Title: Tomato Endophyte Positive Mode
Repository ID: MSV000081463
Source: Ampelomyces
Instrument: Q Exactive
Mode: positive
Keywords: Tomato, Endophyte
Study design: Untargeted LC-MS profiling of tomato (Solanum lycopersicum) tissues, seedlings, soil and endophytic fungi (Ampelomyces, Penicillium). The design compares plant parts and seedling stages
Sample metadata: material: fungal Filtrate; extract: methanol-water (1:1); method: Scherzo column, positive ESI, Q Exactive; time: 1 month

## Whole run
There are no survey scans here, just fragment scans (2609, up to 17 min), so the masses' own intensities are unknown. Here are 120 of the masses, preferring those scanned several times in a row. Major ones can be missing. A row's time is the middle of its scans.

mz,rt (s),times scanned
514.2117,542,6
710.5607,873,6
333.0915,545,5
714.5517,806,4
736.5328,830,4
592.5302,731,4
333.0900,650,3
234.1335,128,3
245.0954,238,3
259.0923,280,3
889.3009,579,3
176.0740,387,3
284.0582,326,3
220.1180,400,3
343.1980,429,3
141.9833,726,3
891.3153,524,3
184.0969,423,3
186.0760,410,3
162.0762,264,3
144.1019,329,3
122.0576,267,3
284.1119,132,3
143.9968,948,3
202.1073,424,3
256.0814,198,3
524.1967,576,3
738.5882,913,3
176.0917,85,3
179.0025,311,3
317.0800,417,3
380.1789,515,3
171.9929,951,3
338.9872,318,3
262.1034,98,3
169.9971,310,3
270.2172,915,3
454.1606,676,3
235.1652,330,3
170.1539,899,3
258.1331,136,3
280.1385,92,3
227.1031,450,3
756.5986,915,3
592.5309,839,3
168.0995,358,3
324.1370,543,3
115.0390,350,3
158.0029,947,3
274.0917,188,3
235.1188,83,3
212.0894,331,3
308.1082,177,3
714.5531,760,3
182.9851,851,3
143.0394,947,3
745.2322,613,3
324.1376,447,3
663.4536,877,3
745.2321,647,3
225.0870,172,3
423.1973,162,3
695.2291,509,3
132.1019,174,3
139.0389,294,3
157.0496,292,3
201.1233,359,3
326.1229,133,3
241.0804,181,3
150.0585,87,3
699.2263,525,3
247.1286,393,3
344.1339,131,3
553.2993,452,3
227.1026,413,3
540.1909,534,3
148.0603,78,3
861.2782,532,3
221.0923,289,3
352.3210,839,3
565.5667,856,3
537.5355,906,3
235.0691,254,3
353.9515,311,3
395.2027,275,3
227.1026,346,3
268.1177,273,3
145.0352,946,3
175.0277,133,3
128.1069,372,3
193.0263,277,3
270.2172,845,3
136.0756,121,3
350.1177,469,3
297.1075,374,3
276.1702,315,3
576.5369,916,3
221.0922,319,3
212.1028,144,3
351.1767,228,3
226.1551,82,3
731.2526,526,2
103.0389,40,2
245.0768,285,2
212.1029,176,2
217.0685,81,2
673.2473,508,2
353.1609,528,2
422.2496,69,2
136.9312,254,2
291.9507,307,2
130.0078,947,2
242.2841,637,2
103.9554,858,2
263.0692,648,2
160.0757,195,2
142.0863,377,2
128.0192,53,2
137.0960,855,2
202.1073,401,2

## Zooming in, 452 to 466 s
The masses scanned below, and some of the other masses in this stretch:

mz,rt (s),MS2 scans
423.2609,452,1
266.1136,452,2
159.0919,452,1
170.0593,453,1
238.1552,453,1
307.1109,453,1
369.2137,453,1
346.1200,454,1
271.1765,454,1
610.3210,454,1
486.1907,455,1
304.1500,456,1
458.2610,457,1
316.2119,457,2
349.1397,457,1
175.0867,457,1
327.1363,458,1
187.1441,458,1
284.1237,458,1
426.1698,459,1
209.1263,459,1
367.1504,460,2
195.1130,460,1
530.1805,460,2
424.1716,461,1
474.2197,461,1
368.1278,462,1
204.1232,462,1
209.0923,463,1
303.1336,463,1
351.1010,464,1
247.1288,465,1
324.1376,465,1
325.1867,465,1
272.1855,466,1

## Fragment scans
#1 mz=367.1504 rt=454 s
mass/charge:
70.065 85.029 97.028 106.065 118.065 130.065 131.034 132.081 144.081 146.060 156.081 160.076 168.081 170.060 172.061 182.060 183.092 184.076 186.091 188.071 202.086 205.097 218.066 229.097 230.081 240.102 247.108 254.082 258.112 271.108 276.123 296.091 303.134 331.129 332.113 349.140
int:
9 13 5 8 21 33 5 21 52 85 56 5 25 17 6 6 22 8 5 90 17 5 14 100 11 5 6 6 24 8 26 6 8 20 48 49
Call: Level 3: C17H22N2O7 | [M+H]+ | 1-beta-D-Glucopyranosyl-L-tryptophan or isomer | NC(Cc1cn(C2OC(CO)C(O)C(O)C2O)c2ccccc12)C(=O)O. (Nucleoside and nucleotide analogues)

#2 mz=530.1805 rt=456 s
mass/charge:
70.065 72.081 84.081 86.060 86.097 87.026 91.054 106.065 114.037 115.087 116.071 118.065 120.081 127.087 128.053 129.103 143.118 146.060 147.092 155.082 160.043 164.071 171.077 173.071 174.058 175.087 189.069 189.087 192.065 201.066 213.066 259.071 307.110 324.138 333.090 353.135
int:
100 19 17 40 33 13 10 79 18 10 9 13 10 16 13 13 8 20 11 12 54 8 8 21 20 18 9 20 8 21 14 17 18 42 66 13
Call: Peaks explained: 333.090 C16H17N2O4S+, 324.138 C15H22N3O3S+, 160.043 C6H10NO2S+, 106.065 C7H8N+, 86.060 C4H8NO+, 70.065 C4H8N+. Likely formula C22H31N3O10S ([M+H]+, ion C22H32N3O10S+). Confidence 0.95. Class: Carboxylic acids and derivatives.
Chance of each structure for C22H31N3O10S [M+H]+: CC1(C)SC(C(NC(=O)C(N)c2ccccc2)C(=O)OC2OC(CO)C(O)C(O)C2O)NC1C(=O)O (in silico), p=0.15; something else, p=0.85

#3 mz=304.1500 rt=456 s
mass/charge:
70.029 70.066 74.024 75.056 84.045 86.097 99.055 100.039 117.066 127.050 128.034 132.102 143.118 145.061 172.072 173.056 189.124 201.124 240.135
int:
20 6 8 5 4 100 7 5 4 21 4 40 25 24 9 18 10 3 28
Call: Peaks explained: 240.135 C11H18N3O3+, 145.061 C5H9N2O3+, 143.118 C7H15N2O+, 132.102 C6H14NO2+, 127.050 C5H7N2O2+, 86.097 C5H12N+. Likely formula C12H21N3O6 ([M+H]+, ion C12H22N3O6+). Confidence 0.98. Class: Polypeptides.
Chance of each structure for C12H21N3O6 [M+H]+: Asp-Gly-Leu, CC(C)CC(NC(=O)CNC(=O)C(N)CC(=O)O)C(=O)O, p=0.16; Asp-Gly-Ile, CCC(C)C(NC(=O)CNC(=O)C(N)CC(=O)O)C(=O)O, p=0.09; something else, p=0.75

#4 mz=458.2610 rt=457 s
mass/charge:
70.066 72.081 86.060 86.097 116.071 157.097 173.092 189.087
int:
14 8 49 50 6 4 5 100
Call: The ion is C20H36N5O7+. Confidence 0.98. Class: Carboxylic acids and derivatives.

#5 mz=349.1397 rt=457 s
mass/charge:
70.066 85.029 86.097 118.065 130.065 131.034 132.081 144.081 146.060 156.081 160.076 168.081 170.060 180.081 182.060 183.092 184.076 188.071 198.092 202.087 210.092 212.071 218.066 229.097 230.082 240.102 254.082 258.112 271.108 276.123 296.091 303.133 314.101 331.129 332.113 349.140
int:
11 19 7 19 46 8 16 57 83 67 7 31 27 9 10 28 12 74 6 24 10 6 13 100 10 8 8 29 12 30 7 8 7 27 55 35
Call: Elutes with scan 1, and the two masses fit one molecule, C17H22N2O7, as [M+H]+ there and [M+H-H2O]+ here. So this ion is probably C17H21N2O6+.

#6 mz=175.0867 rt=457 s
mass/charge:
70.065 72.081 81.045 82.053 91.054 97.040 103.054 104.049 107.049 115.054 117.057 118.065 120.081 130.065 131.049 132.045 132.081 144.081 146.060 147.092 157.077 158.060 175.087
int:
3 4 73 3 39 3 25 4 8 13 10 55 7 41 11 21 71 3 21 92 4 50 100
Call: The ion is C10H11N2O+. Confidence 0.99.

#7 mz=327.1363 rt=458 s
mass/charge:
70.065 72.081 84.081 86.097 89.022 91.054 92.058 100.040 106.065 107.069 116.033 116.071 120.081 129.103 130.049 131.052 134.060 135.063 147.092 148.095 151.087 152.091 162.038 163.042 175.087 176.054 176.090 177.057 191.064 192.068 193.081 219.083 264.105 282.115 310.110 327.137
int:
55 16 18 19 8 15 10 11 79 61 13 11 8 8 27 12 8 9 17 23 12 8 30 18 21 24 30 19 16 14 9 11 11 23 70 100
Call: Losses from the precursor: NH3 to 310.110, CH3NO to 282.115. Low-mass fragments fit 147.092 C9H11N2+, 106.065 C7H8N+, 86.097 C5H12N+, 84.081 C5H10N+, 70.065 C4H8N+. Commonly read as 86.097 (leucine or isoleucine immonium), 84.081 (lysine or pipecolate immonium), 70.065 (proline immonium), though other structures fit. No formula scored well. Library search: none.

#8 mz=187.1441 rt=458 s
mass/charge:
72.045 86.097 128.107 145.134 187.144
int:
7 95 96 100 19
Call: C9H18N2O2, seen as [M+H]+. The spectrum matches N-(5-acetamidopentyl)acetamide, CC(=O)NCCCCCNC(C)=O (MSI level 2). Belongs to Carboxylic acids and derivatives.

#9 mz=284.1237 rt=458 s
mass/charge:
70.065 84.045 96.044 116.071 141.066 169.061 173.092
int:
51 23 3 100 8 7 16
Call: [M+H]+ of C12H17N3O5; a weak lead is O=C1CCC(C(=O)NCC(=O)N2CCCC2C(=O)O)N1 or something close to it. Confidence 0.64.

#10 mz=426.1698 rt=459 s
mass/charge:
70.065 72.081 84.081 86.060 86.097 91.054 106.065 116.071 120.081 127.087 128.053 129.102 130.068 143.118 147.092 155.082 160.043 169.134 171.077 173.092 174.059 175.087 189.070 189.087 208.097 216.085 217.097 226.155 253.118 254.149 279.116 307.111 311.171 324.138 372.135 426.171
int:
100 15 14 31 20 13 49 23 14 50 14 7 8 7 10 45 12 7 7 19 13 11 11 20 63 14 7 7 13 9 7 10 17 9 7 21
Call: Low-mass fragments fit 155.082 C7H11N2O2+, 127.087 C6H11N2O+, 106.065 C7H8N+, 86.060 C4H8NO+, 70.065 C4H8N+. Commonly read as 70.065 (proline immonium), though other structures fit. Formula candidates: C19H28N3O6S+, score 0.30. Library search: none.

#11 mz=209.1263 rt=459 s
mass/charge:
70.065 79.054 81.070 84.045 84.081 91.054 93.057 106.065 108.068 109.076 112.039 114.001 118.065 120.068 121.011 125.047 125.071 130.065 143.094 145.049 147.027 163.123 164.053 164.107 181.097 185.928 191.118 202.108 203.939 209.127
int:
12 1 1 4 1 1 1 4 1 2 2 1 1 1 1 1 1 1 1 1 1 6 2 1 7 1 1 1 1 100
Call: Comes out with scan 8, and together they fit one molecule, C9H18N2O2, as [M+H]+ there and [M+Na]+ here. The ion is then C9H18N2NaO2+.

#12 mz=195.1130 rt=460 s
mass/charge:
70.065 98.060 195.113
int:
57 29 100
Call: Assigned product ions: 98.060 C5H8NO+, 70.065 C4H8N+. The ion is C10H15N2O2+. Confidence 1.00.

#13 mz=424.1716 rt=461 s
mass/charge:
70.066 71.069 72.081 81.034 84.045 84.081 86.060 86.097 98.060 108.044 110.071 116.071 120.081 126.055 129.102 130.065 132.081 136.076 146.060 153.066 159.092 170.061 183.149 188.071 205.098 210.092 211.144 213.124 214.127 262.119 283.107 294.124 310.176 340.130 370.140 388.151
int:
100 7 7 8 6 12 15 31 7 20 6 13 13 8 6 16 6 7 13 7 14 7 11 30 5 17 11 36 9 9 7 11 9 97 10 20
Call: Losses from the precursor: 2 H2O to 388.151. Tentative composition C19H26N3O8+. Confidence 0.57.

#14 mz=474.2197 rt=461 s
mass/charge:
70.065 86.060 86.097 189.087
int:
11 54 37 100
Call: Assigned ions: 189.087 C7H13N2O4+, 86.097 C5H12N+, 86.060 C4H8NO+, 70.065 C4H8N+. The ion is C19H32N5O9+. Confidence 0.98.

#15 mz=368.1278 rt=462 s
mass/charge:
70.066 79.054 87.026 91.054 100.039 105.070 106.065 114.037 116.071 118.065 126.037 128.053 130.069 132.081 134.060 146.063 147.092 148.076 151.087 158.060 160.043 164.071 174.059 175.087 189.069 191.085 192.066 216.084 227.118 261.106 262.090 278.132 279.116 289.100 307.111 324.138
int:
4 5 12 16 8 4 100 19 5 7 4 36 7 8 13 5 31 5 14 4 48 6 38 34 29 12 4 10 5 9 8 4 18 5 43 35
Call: Likely formula C16H21N3O5S ([M+H]+, ion C16H22N3O5S+). Confidence 0.94. Class: Carboxylic acids and derivatives.
Chance of each structure for C16H21N3O5S [M+H]+: CC1(C)SC(C(NC(=O)C(N)c2ccccc2)C(=O)O)NC1C(=O)O, p=0.48; something else, p=0.52

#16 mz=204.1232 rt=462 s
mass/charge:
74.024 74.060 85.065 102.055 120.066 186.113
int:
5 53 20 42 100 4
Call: Assigned product ions: 120.066 C4H10NO3+, 102.055 C4H8NO2+, 85.065 C5H9O+, 74.060 C3H8NO+, 74.024 C2H4NO2+. The ion is C9H18NO4+. Confidence 1.00. Class: Carboxylic acids and derivatives.

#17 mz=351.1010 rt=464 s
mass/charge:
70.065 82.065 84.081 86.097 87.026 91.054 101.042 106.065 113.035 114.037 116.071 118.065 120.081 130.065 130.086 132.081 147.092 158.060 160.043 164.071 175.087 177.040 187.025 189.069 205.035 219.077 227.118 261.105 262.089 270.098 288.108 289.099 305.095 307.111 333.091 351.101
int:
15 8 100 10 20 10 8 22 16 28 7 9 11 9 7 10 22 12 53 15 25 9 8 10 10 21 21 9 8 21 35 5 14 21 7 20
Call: Likely formula C16H18N2O5S ([M+H]+, ion C16H19N2O5S+). Confidence 0.95.
Chance of each structure for C16H18N2O5S [M+H]+: CC1(C)SC2C(NC(=O)C(O)c3ccccc3)C(=O)N2C1C(=O)O, p=0.11; CC1CSC2C(NC(=O)C(O)c3ccccc3)C(=O)N2C1C(=O)O, p=0.03; something else, p=0.86

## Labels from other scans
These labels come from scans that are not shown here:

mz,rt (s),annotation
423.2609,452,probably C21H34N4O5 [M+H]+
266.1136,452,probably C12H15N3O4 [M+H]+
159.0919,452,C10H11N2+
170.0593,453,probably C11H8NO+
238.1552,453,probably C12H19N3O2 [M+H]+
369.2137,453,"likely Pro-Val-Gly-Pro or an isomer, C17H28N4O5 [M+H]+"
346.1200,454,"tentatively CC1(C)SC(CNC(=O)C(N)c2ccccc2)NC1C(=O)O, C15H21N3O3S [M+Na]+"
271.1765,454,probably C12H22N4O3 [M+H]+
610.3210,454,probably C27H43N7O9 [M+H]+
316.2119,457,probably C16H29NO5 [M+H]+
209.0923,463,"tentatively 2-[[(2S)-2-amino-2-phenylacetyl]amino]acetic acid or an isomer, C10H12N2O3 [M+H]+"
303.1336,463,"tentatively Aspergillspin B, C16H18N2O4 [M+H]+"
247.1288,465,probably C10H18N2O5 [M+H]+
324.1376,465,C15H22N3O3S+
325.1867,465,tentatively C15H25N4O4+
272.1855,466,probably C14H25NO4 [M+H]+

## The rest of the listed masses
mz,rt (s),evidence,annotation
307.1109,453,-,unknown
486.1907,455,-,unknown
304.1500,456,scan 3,probably C12H21N3O6 [M+H]+
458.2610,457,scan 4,C20H36N5O7+
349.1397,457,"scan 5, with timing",probably [M+H-H2O]+ of the molecule that gives 367.1504 (tentatively 1-beta-D-Glucopyranosyl-L-tryptophan or an isomer)
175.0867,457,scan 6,C10H11N2O+
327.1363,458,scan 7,unknown
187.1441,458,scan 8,"putatively N-(5-acetamidopentyl)acetamide, C9H18N2O2 [M+H]+"
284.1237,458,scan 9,"tentatively O=C1CCC(C(=O)NCC(=O)N2CCCC2C(=O)O)N1 or an isomer, C12H17N3O5 [M+H]+"
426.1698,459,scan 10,unknown
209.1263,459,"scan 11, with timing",probably [M+Na]+ of the molecule that gives 187.1441 (putatively N-(5-acetamidopentyl)acetamide)
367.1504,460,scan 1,"tentatively 1-beta-D-Glucopyranosyl-L-tryptophan or an isomer, C17H22N2O7 [M+H]+"
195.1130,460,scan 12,C10H15N2O2+
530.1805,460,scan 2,probably C22H31N3O10S [M+H]+
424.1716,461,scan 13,tentatively C19H26N3O8+
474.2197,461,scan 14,C19H32N5O9+
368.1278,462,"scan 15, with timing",probably [M+NH4]+ of the molecule that gives 351.1010 (C16H18N2O5S)
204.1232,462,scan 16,C9H18NO4+
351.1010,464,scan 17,probably C16H18N2O5S [M+H]+

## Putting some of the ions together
- At 458 s, 2 masses probably come from one molecule, putatively N-(5-acetamidopentyl)acetamide (C9H18N2O2): 187.1441 [M+H]+ and 209.1263 [M+Na]+.
- At 460 s, 2 masses probably come from one molecule, tentatively 1-beta-D-Glucopyranosyl-L-tryptophan or an isomer (C17H22N2O7): 367.1504 [M+H]+ and 349.1397 [M+H-H2O]+.
- At 464 s, 2 masses probably come from one molecule, C16H18N2O5S: 351.1010 [M+H]+ and 368.1278 [M+NH4]+.